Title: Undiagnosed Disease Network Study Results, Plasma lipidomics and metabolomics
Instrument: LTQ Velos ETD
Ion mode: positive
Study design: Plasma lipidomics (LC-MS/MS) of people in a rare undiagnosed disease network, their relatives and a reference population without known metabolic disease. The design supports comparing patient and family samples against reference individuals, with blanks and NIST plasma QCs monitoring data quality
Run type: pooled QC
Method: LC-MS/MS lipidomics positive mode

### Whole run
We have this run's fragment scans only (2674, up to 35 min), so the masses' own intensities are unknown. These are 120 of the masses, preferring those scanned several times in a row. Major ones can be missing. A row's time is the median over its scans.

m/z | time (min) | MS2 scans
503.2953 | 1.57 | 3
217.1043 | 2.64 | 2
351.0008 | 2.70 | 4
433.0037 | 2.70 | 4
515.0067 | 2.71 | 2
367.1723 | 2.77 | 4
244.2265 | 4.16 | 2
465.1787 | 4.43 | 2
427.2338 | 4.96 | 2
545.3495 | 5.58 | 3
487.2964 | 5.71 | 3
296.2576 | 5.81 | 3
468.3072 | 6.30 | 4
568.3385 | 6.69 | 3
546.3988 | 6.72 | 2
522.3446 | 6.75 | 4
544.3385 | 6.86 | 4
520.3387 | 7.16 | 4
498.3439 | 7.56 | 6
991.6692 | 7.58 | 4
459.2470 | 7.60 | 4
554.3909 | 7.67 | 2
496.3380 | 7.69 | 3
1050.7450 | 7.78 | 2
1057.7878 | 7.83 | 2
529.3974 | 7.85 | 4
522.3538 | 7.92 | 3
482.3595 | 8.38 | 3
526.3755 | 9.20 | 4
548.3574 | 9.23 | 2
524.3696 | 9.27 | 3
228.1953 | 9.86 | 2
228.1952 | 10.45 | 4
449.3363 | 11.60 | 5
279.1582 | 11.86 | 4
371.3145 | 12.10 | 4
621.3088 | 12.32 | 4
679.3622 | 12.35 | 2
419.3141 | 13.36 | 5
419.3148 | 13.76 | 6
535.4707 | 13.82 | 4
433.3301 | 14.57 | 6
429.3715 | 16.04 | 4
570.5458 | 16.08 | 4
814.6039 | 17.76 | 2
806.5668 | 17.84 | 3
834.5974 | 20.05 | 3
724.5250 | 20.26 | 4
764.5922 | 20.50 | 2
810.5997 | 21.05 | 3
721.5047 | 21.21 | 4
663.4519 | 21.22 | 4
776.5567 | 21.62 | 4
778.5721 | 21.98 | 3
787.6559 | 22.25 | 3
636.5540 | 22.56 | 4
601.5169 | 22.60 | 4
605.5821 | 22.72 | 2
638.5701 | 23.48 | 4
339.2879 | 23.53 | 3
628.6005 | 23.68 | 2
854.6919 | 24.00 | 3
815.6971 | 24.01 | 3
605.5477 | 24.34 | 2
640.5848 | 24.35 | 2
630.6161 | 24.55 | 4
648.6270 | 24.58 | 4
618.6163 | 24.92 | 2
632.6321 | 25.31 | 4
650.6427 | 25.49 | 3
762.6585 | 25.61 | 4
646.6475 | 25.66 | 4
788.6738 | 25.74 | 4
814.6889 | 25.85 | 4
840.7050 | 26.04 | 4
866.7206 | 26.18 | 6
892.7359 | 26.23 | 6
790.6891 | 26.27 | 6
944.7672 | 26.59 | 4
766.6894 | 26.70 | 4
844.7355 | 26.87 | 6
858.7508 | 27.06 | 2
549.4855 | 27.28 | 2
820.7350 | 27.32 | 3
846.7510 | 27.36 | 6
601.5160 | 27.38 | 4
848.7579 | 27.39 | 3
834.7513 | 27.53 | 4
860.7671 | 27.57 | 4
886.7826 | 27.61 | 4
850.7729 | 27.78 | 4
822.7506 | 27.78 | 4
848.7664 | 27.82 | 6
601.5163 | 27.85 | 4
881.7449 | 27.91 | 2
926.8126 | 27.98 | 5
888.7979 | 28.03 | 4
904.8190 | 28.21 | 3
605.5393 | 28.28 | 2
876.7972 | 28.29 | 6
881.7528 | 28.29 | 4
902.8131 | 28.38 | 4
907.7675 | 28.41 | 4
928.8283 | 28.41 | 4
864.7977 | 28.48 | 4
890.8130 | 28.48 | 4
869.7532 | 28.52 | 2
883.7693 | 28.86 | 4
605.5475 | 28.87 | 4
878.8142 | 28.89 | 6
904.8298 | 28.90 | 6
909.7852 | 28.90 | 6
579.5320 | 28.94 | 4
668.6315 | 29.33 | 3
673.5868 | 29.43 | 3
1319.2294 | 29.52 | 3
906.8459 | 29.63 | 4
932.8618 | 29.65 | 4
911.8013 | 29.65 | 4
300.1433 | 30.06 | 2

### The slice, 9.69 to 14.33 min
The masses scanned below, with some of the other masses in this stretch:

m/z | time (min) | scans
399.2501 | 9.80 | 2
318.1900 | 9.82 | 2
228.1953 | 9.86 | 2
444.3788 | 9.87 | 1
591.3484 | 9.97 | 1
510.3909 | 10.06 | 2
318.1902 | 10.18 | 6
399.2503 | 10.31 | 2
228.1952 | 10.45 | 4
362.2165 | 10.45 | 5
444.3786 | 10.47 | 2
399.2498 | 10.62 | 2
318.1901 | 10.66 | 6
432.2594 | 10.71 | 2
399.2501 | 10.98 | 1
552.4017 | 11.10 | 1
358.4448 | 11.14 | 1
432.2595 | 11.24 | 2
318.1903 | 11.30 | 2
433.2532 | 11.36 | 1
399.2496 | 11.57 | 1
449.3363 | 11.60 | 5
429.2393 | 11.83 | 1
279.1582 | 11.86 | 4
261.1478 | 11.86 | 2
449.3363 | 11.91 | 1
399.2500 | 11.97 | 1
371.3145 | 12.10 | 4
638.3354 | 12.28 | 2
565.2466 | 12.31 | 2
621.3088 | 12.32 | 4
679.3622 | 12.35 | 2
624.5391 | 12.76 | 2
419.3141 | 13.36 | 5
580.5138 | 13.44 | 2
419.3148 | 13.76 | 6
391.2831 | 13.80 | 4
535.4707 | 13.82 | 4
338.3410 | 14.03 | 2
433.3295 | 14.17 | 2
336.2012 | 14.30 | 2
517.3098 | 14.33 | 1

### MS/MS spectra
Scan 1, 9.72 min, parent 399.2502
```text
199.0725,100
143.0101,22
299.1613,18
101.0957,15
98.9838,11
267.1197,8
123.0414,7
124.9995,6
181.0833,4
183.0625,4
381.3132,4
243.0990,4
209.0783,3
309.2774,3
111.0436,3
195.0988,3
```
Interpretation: [M+H]+ of C18H39O7P. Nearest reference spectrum Tri(butoxyethyl)phosphate, CCCCOCCOP(=O)(OCCOCCCC)OCCOCCCC; the fit is partial, so an isomer is as likely.
Peaks:
- 124.9995 C2H6O4P+
- 143.0101 C2H8O5P+
- 199.0725 C6H16O5P+
- 243.0990 C8H20O6P+ loss of C10H20O
- 299.1613 C12H28O6P+ loss of C6H12O

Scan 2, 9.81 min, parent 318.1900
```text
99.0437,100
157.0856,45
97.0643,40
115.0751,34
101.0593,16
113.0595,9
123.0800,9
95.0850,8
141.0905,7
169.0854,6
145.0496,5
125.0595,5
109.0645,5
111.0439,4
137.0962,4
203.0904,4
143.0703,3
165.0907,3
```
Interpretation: Ion C15H28NO6+, likely [M+NH4]+ of C15H24O6; structure open. Estimated probability 0.93.
Peaks:
- 95.0850 C7H11+
- 97.0643 C6H9O+
- 99.0437 C5H7O2+
- 101.0593 C5H9O2+
- 109.0645 C7H9O+
- 111.0439 C6H7O2+
- 113.0595 C6H9O2+
- 115.0751 C6H11O2+
- 123.0800 C8H11O+ loss of C7H17NO5
- 125.0595 C7H9O2+ loss of C8H19NO4
- 137.0962 C9H13O+ loss of C6H15NO5
- 141.0905 C8H13O2+ loss of C7H15NO4
- 145.0496 C6H9O4+ loss of C9H19NO2
- 157.0856 C8H13O3+ loss of C7H15NO3
- 169.0854 C9H13O3+ loss of C6H15NO3
- 203.0904 C9H15O5+ loss of C6H13NO

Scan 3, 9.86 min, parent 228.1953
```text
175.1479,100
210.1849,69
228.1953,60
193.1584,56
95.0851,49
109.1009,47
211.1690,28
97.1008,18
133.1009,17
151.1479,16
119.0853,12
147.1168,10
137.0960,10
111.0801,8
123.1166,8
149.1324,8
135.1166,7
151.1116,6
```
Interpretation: Composition C13H26NO2+; not identified further. Estimated probability 1.00.
Peaks:
- 95.0851 C7H11+ loss of C6H15NO2
- 97.1008 C7H13+ loss of C6H13NO2
- 109.1009 C8H13+ loss of C5H13NO2
- 111.0801 C7H11O+ loss of C6H15NO
- 119.0853 C9H11+
- 123.1166 C9H15+ loss of C4H11NO2
- 133.1009 C10H13+
- 135.1166 C10H15+
- 147.1168 C11H15+
- 149.1324 C11H17+
- 151.1116 C10H15O+
- 151.1479 C11H19+ loss of C2H7NO2
- 175.1479 C13H19+ loss of 2 H2O + NH3
- 193.1584 C13H21O+ loss of H2O + NH3
- 210.1849 C13H24NO+ loss of H2O
- 211.1690 C13H23O2+ loss of NH3
- 228.1953 C13H26NO2+ (precursor)

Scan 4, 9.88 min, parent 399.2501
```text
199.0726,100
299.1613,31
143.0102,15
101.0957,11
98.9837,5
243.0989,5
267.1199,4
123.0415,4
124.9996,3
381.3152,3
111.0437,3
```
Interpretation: Level 3: C18H39O7P | [M+H]+ | Tri(butoxyethyl)phosphate or isomer | O(CCCC)CCOP(=O)(OCCOCCCC)OCCOCCCC.
Peaks:
- 98.9837 H4O4P+
- 101.0957 C6H13O+
- 124.9996 C2H6O4P+
- 143.0102 C2H8O5P+
- 199.0726 C6H16O5P+
- 243.0989 C8H20O6P+ loss of C10H20O
- 299.1613 C12H28O6P+ loss of C6H12O

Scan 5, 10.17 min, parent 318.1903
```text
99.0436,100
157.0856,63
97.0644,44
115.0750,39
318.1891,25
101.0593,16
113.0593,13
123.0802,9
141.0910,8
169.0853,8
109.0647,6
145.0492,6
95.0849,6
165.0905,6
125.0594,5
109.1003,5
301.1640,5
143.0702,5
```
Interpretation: Composition C15H28NO6+; not identified further. Estimated probability 0.99.
Peaks:
- 95.0849 C7H11+
- 97.0644 C6H9O+
- 99.0436 C5H7O2+
- 101.0593 C5H9O2+
- 109.0647 C7H9O+
- 109.1003 C8H13+
- 113.0593 C6H9O2+
- 115.0750 C6H11O2+
- 123.0802 C8H11O+ loss of C7H17NO5
- 125.0594 C7H9O2+ loss of C8H19NO4
- 141.0910 C8H13O2+ loss of C7H15NO4
- 143.0702 C7H11O3+ loss of C8H17NO3
- 145.0492 C6H9O4+ loss of C9H19NO2
- 157.0856 C8H13O3+ loss of C7H15NO3
- 165.0905 C10H13O2+
- 169.0853 C9H13O3+ loss of C6H15NO3
- 301.1640 C15H25O6+ loss of NH3
- 318.1891 C15H28NO6+ (precursor)

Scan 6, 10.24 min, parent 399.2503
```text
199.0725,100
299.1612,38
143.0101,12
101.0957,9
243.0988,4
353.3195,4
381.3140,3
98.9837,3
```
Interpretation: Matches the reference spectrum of Tri(butoxyethyl)phosphate. Formula C18H39O7P, ion [M+H]+, structure CCCCOCCOP(=O)(OCCOCCCC)OCCOCCCC.
Peaks:
- 98.9837 H4O4P+
- 101.0957 C6H13O+ (*CCOCCCC)
- 143.0101 C2H8O5P+
- 199.0725 C6H16O5P+
- 243.0988 C8H20O6P+ loss of C10H20O
- 299.1612 C12H28O6P+ (*OP(=O)(OCCOCCCC)OCCOCCCC)

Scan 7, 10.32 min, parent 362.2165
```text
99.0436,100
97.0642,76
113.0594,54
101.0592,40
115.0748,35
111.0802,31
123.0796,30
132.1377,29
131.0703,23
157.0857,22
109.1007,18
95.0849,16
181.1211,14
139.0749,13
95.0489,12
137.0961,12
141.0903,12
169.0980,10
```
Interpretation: Composition C17H32NO7+; not identified further. Estimated probability 0.97.
Peaks:
- 95.0489 C6H7O+
- 95.0849 C7H11+
- 97.0642 C6H9O+
- 99.0436 C5H7O2+
- 101.0592 C5H9O2+
- 109.1007 C8H13+
- 111.0802 C7H11O+
- 113.0594 C6H9O2+
- 115.0748 C6H11O2+
- 123.0796 C8H11O+
- 131.0703 C6H11O3+
- 137.0961 C9H13O+
- 139.0749 C8H11O2+
- 141.0903 C8H13O2+
- 157.0857 C8H13O3+
- 181.1211 C11H17O2+ loss of C6H15NO5

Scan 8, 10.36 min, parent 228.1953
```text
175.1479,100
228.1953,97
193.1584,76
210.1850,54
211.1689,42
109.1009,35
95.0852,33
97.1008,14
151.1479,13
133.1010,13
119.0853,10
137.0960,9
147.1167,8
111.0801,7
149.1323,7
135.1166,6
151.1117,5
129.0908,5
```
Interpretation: Composition C13H26NO2+; not identified further. Estimated probability 1.00.
Peaks:
- 95.0852 C7H11+ loss of C6H15NO2
- 97.1008 C7H13+ loss of C6H13NO2
- 109.1009 C8H13+ loss of C5H13NO2
- 111.0801 C7H11O+ loss of C6H15NO
- 119.0853 C9H11+
- 129.0908 C7H13O2+ loss of C6H13N
- 133.1010 C10H13+
- 135.1166 C10H15+
- 147.1167 C11H15+
- 149.1323 C11H17+
- 151.1117 C10H15O+
- 151.1479 C11H19+ loss of C2H7NO2
- 175.1479 C13H19+ loss of 2 H2O + NH3
- 193.1584 C13H21O+ loss of H2O + NH3
- 210.1850 C13H24NO+ loss of H2O
- 211.1689 C13H23O2+ loss of NH3
- 228.1953 C13H26NO2+ (precursor)

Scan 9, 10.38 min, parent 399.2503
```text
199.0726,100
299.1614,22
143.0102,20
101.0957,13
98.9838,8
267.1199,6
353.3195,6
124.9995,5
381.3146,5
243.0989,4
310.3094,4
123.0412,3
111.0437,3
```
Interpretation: C18H39O7P, [M+H]+: Tri(butoxyethyl)phosphate or an isomer (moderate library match). CCCCOCCOP(=O)(OCCOCCCC)OCCOCCCC.
Peaks:
- 98.9838 H4O4P+
- 101.0957 C6H13O+
- 124.9995 C2H6O4P+
- 143.0102 C2H8O5P+
- 199.0726 C6H16O5P+
- 243.0989 C8H20O6P+ loss of C10H20O
- 299.1614 C12H28O6P+ loss of C6H12O

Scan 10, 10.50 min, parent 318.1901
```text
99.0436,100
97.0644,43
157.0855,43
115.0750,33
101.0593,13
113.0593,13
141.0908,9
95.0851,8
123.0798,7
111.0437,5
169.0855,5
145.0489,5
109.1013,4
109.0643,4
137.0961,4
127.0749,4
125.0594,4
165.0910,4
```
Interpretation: Composition C15H28NO6+; not identified further. Estimated probability 0.99.
Peaks:
- 95.0851 C7H11+
- 97.0644 C6H9O+
- 99.0436 C5H7O2+
- 101.0593 C5H9O2+
- 109.0643 C7H9O+
- 109.1013 C8H13+
- 111.0437 C6H7O2+
- 113.0593 C6H9O2+
- 115.0750 C6H11O2+
- 123.0798 C8H11O+ loss of C7H17NO5
- 125.0594 C7H9O2+ loss of C8H19NO4
- 127.0749 C7H11O2+ loss of C8H17NO4
- 137.0961 C9H13O+ loss of C6H15NO5
- 141.0908 C8H13O2+ loss of C7H15NO4
- 145.0489 C6H9O4+ loss of C9H19NO2
- 157.0855 C8H13O3+ loss of C7H15NO3
- 169.0855 C9H13O3+ loss of C6H15NO3

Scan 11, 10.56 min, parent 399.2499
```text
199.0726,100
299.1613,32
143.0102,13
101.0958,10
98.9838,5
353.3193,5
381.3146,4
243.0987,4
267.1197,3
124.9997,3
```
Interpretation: Level 3: C18H39O7P | [M+H]+ | Tri(butoxyethyl)phosphate or isomer | CCCCOCCOP(=O)(OCCOCCCC)OCCOCCCC.
Peaks:
- 98.9838 H4O4P+
- 101.0958 C6H13O+
- 124.9997 C2H6O4P+
- 143.0102 C2H8O5P+
- 199.0726 C6H16O5P+
- 243.0987 C8H20O6P+ loss of C10H20O
- 299.1613 C12H28O6P+ loss of C6H12O

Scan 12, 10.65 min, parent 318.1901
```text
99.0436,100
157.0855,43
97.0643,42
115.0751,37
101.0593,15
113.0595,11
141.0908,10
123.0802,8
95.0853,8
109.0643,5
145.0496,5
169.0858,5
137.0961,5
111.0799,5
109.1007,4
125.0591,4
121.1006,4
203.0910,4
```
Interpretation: Composition C15H28NO6+; not identified further. Estimated probability 0.98.
Peaks:
- 95.0853 C7H11+
- 97.0643 C6H9O+
- 99.0436 C5H7O2+
- 101.0593 C5H9O2+
- 109.0643 C7H9O+
- 109.1007 C8H13+
- 111.0799 C7H11O+
- 113.0595 C6H9O2+
- 115.0751 C6H11O2+
- 121.1006 C9H13+ loss of C6H15NO6
- 123.0802 C8H11O+ loss of C7H17NO5
- 125.0591 C7H9O2+ loss of C8H19NO4
- 137.0961 C9H13O+ loss of C6H15NO5
- 141.0908 C8H13O2+ loss of C7H15NO4
- 145.0496 C6H9O4+ loss of C9H19NO2
- 157.0855 C8H13O3+ loss of C7H15NO3
- 169.0858 C9H13O3+ loss of C6H15NO3

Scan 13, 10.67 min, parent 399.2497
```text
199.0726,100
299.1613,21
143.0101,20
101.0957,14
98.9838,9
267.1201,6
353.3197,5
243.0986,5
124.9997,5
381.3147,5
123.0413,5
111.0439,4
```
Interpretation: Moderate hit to Tri(butoxyethyl)phosphate, CCCCOCCOP(=O)(OCCOCCCC)OCCOCCCC; C18H39O7P as [M+H]+. The formula is firmer than the structure.
Peaks:
- 98.9838 H4O4P+
- 101.0957 C6H13O+
- 124.9997 C2H6O4P+
- 143.0101 C2H8O5P+
- 199.0726 C6H16O5P+
- 243.0986 C8H20O6P+ loss of C10H20O
- 299.1613 C12H28O6P+ loss of C6H12O

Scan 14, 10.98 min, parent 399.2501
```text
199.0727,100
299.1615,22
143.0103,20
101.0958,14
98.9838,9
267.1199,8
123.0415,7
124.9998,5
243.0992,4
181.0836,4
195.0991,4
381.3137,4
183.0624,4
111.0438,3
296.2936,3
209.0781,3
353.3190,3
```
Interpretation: [M+H]+ of C18H39O7P. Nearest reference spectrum Tri(butoxyethyl)phosphate, CCCCOCCOP(=O)(OCCOCCCC)OCCOCCCC; the fit is partial, so an isomer is as likely.
Peaks:
- 98.9838 H4O4P+
- 101.0958 C6H13O+
- 124.9998 C2H6O4P+
- 143.0103 C2H8O5P+
- 199.0727 C6H16O5P+
- 243.0992 C8H20O6P+ loss of C10H20O
- 299.1615 C12H28O6P+ loss of C6H12O

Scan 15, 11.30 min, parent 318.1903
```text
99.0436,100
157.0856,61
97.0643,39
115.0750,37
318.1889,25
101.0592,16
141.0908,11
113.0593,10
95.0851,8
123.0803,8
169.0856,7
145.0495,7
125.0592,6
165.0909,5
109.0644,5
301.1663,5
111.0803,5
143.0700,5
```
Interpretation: Composition C15H28NO6+; not identified further. Estimated probability 0.99.
Peaks:
- 95.0851 C7H11+
- 97.0643 C6H9O+
- 99.0436 C5H7O2+
- 101.0592 C5H9O2+
- 109.0644 C7H9O+
- 111.0803 C7H11O+
- 113.0593 C6H9O2+
- 115.0750 C6H11O2+
- 123.0803 C8H11O+ loss of C7H17NO5
- 125.0592 C7H9O2+ loss of C8H19NO4
- 141.0908 C8H13O2+ loss of C7H15NO4
- 143.0700 C7H11O3+ loss of C8H17NO3
- 145.0495 C6H9O4+ loss of C9H19NO2
- 157.0856 C8H13O3+ loss of C7H15NO3
- 165.0909 C10H13O2+
- 169.0856 C9H13O3+ loss of C6H15NO3
- 318.1889 C15H28NO6+ (precursor)

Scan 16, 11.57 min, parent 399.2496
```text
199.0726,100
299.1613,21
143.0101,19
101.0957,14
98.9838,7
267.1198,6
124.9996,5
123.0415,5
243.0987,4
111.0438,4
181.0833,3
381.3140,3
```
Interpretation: [M+H]+ of C18H39O7P. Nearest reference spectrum Tri(butoxyethyl)phosphate, C(COCCCC)OP(=O)(OCCOCCCC)OCCOCCCC; the fit is partial, so an isomer is as likely.
Peaks:
- 98.9838 H4O4P+
- 101.0957 C6H13O+
- 124.9996 C2H6O4P+
- 143.0101 C2H8O5P+
- 199.0726 C6H16O5P+
- 243.0987 C8H20O6P+ loss of C10H20O
- 299.1613 C12H28O6P+ loss of C6H12O

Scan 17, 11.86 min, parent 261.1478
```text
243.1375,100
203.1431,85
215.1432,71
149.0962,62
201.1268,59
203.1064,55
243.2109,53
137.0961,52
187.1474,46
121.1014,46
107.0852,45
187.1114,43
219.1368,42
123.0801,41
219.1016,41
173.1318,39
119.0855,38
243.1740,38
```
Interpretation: Composition C16H21O3+; not identified further. Estimated probability 0.99.
Peaks:
- 107.0852 C8H11+ loss of C8H10O3
- 119.0855 C9H11+ loss of C7H10O3
- 121.1014 C9H13+ loss of C7H8O3
- 123.0801 C8H11O+ loss of C8H10O2
- 137.0961 C9H13O+ loss of C7H8O2
- 149.0962 C10H13O+ loss of C6H8O2
- 173.1318 C13H17+ loss of C3H4O3
- 187.1114 C13H15O+ loss of C3H6O2
- 187.1474 C14H19+ loss of C2H2O3
- 201.1268 C14H17O+ loss of C2H4O2
- 203.1064 C13H15O2+ loss of C3H6O
- 203.1431 C14H19O+ loss of C2H2O2
- 215.1432 C15H19O+ loss of CH2O2
- 219.1016 C13H15O3+ loss of C3H6
- 219.1368 C14H19O2+ loss of C2H2O
- 243.1375 C16H19O2+ loss of H2O

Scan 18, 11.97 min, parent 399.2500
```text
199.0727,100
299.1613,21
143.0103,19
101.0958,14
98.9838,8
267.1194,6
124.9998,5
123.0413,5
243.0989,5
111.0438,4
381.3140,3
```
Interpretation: Tentative: Tri(butoxyethyl)phosphate (C18H39O7P, [M+H]+), CCCCOCCOP(=O)(OCCOCCCC)OCCOCCCC, or a close isomer.
Peaks:
- 98.9838 H4O4P+
- 101.0958 C6H13O+
- 124.9998 C2H6O4P+
- 143.0103 C2H8O5P+
- 199.0727 C6H16O5P+
- 243.0989 C8H20O6P+ loss of C10H20O
- 299.1613 C12H28O6P+ loss of C6H12O

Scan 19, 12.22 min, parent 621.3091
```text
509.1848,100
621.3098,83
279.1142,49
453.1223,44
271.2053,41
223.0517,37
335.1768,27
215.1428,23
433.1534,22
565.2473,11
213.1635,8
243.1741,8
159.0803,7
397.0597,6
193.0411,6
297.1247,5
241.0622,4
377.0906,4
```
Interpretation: Ion C33H51O7P2+, likely [M+H]+ of C33H50O7P2; structure open. Estimated probability 0.96.
Peaks:
- 159.0803 C11H11O+
- 213.1635 C16H21+
- 215.1428 C15H19O+
- 223.0517 C11H12O3P+
- 241.0622 C11H14O4P+
- 243.1741 C17H23O+
- 271.2053 C19H27O+
- 279.1142 C15H20O3P+
- 297.1247 C15H22O4P+
- 335.1768 C19H28O3P+
- 377.0906 C15H23O7P2+
- 397.0597 C17H19O7P2+
- 433.1534 C19H31O7P2+ loss of C14H20
- 453.1223 C21H27O7P2+ loss of C12H24
- 509.1848 C25H35O7P2+ loss of C8H16
- 565.2473 C29H43O7P2+ loss of C4H8
- 621.3098 C33H51O7P2+ (precursor)

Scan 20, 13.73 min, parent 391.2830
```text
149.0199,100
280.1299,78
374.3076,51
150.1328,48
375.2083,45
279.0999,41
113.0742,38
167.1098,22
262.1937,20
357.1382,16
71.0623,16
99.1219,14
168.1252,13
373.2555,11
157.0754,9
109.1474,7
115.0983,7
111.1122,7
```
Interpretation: Ion formula probably C24H39O4+. Much of the strong signal is not assigned to this ion.

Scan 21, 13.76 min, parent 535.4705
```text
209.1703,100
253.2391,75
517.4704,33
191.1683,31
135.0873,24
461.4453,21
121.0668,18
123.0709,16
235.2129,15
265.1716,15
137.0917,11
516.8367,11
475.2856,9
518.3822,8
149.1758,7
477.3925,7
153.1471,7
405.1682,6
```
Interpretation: Composition C34H63O4+; not identified further. A better scan would help confirm this.

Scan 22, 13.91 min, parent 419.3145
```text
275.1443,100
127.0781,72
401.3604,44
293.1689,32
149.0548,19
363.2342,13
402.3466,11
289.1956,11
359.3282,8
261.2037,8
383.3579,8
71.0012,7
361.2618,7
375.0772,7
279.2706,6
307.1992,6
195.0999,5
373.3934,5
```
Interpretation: Composition C26H43O4+; not identified further. A better scan would help confirm this. Much of the strong signal is not assigned to this ion.

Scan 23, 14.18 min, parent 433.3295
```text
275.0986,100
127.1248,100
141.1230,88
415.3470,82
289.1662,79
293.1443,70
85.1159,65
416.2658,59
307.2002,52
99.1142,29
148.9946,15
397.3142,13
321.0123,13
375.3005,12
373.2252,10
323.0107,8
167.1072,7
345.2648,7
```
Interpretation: Ion formula probably C27H45O4+. A better scan would help confirm this. Much of the strong signal is not assigned to this ion.

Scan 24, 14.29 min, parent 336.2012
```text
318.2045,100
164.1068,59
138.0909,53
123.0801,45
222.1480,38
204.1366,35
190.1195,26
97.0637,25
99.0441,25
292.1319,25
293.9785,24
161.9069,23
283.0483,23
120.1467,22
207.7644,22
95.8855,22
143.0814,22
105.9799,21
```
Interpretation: Fragments with one fitting formula: 143.0814 C6H11N2O2+, 123.0801 C8H11O+, 99.0441 C5H7O2+.

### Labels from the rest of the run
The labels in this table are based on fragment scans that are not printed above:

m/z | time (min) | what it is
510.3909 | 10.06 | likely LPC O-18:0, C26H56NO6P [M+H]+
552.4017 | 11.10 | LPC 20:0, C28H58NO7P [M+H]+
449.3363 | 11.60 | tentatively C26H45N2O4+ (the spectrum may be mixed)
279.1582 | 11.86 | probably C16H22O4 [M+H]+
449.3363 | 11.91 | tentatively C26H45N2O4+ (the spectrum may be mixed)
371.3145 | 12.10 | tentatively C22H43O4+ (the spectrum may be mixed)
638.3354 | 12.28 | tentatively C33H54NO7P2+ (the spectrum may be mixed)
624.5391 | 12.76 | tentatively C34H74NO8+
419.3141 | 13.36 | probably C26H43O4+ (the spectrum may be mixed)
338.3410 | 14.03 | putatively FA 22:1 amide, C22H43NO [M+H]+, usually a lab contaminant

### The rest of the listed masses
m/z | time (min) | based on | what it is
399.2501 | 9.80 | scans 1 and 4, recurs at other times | tentatively Tri(butoxyethyl)phosphate or an isomer, C18H39O7P [M+H]+, usually a lab contaminant (perhaps background, or a peak's tail)
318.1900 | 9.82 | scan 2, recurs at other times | probably C15H24O6 [M+NH4]+ (perhaps background, or a peak's tail)
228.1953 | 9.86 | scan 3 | C13H26NO2+
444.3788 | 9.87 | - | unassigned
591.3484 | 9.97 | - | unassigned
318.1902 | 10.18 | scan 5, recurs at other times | C15H28NO6+ (perhaps background, or a peak's tail)
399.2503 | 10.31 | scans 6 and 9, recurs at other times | putatively Tri(butoxyethyl)phosphate, C18H39O7P [M+H]+, usually a lab contaminant (perhaps background, or a peak's tail)
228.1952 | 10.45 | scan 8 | C13H26NO2+
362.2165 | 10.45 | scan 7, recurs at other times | C17H32NO7+ (perhaps background, or a peak's tail)
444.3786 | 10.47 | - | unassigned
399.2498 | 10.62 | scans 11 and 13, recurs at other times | tentatively Tri(butoxyethyl)phosphate or an isomer, C18H39O7P [M+H]+, usually a lab contaminant (perhaps background, or a peak's tail)
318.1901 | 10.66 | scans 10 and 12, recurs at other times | C15H28NO6+ (perhaps background, or a peak's tail)
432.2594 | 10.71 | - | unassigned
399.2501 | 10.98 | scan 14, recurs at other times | tentatively Tri(butoxyethyl)phosphate or an isomer, C18H39O7P [M+H]+, usually a lab contaminant (perhaps background, or a peak's tail)
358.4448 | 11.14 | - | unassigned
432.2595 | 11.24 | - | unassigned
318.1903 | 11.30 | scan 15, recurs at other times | C15H28NO6+ (perhaps background, or a peak's tail)
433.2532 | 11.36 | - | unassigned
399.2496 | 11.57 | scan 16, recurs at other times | tentatively Tri(butoxyethyl)phosphate or an isomer, C18H39O7P [M+H]+, usually a lab contaminant (perhaps background, or a peak's tail)
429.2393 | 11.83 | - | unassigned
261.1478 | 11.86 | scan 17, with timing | probably [M+H-H2O]+ of the molecule that gives 279.1582 (C16H22O4)
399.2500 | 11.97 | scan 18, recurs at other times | tentatively Tri(butoxyethyl)phosphate or an isomer, C18H39O7P [M+H]+, usually a lab contaminant (perhaps background, or a peak's tail)
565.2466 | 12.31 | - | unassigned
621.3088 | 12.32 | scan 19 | probably C33H50O7P2 [M+H]+
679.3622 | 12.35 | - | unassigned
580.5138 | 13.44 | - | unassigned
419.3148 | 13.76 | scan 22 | probably C26H43O4+ (the spectrum may be mixed)
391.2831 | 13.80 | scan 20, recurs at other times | tentatively C24H39O4+ (the spectrum may be mixed) (perhaps background, or a peak's tail)
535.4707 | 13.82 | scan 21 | probably C34H63O4+
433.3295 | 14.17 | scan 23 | tentatively C27H45O4+ (the spectrum may be mixed)
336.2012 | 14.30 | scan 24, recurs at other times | unassigned (perhaps background, or a peak's tail)
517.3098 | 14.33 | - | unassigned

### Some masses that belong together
- At 11.86 min, 2 masses probably come from one molecule, C16H22O4: 279.1582 [M+H]+ and 261.1478 [M+H-H2O]+.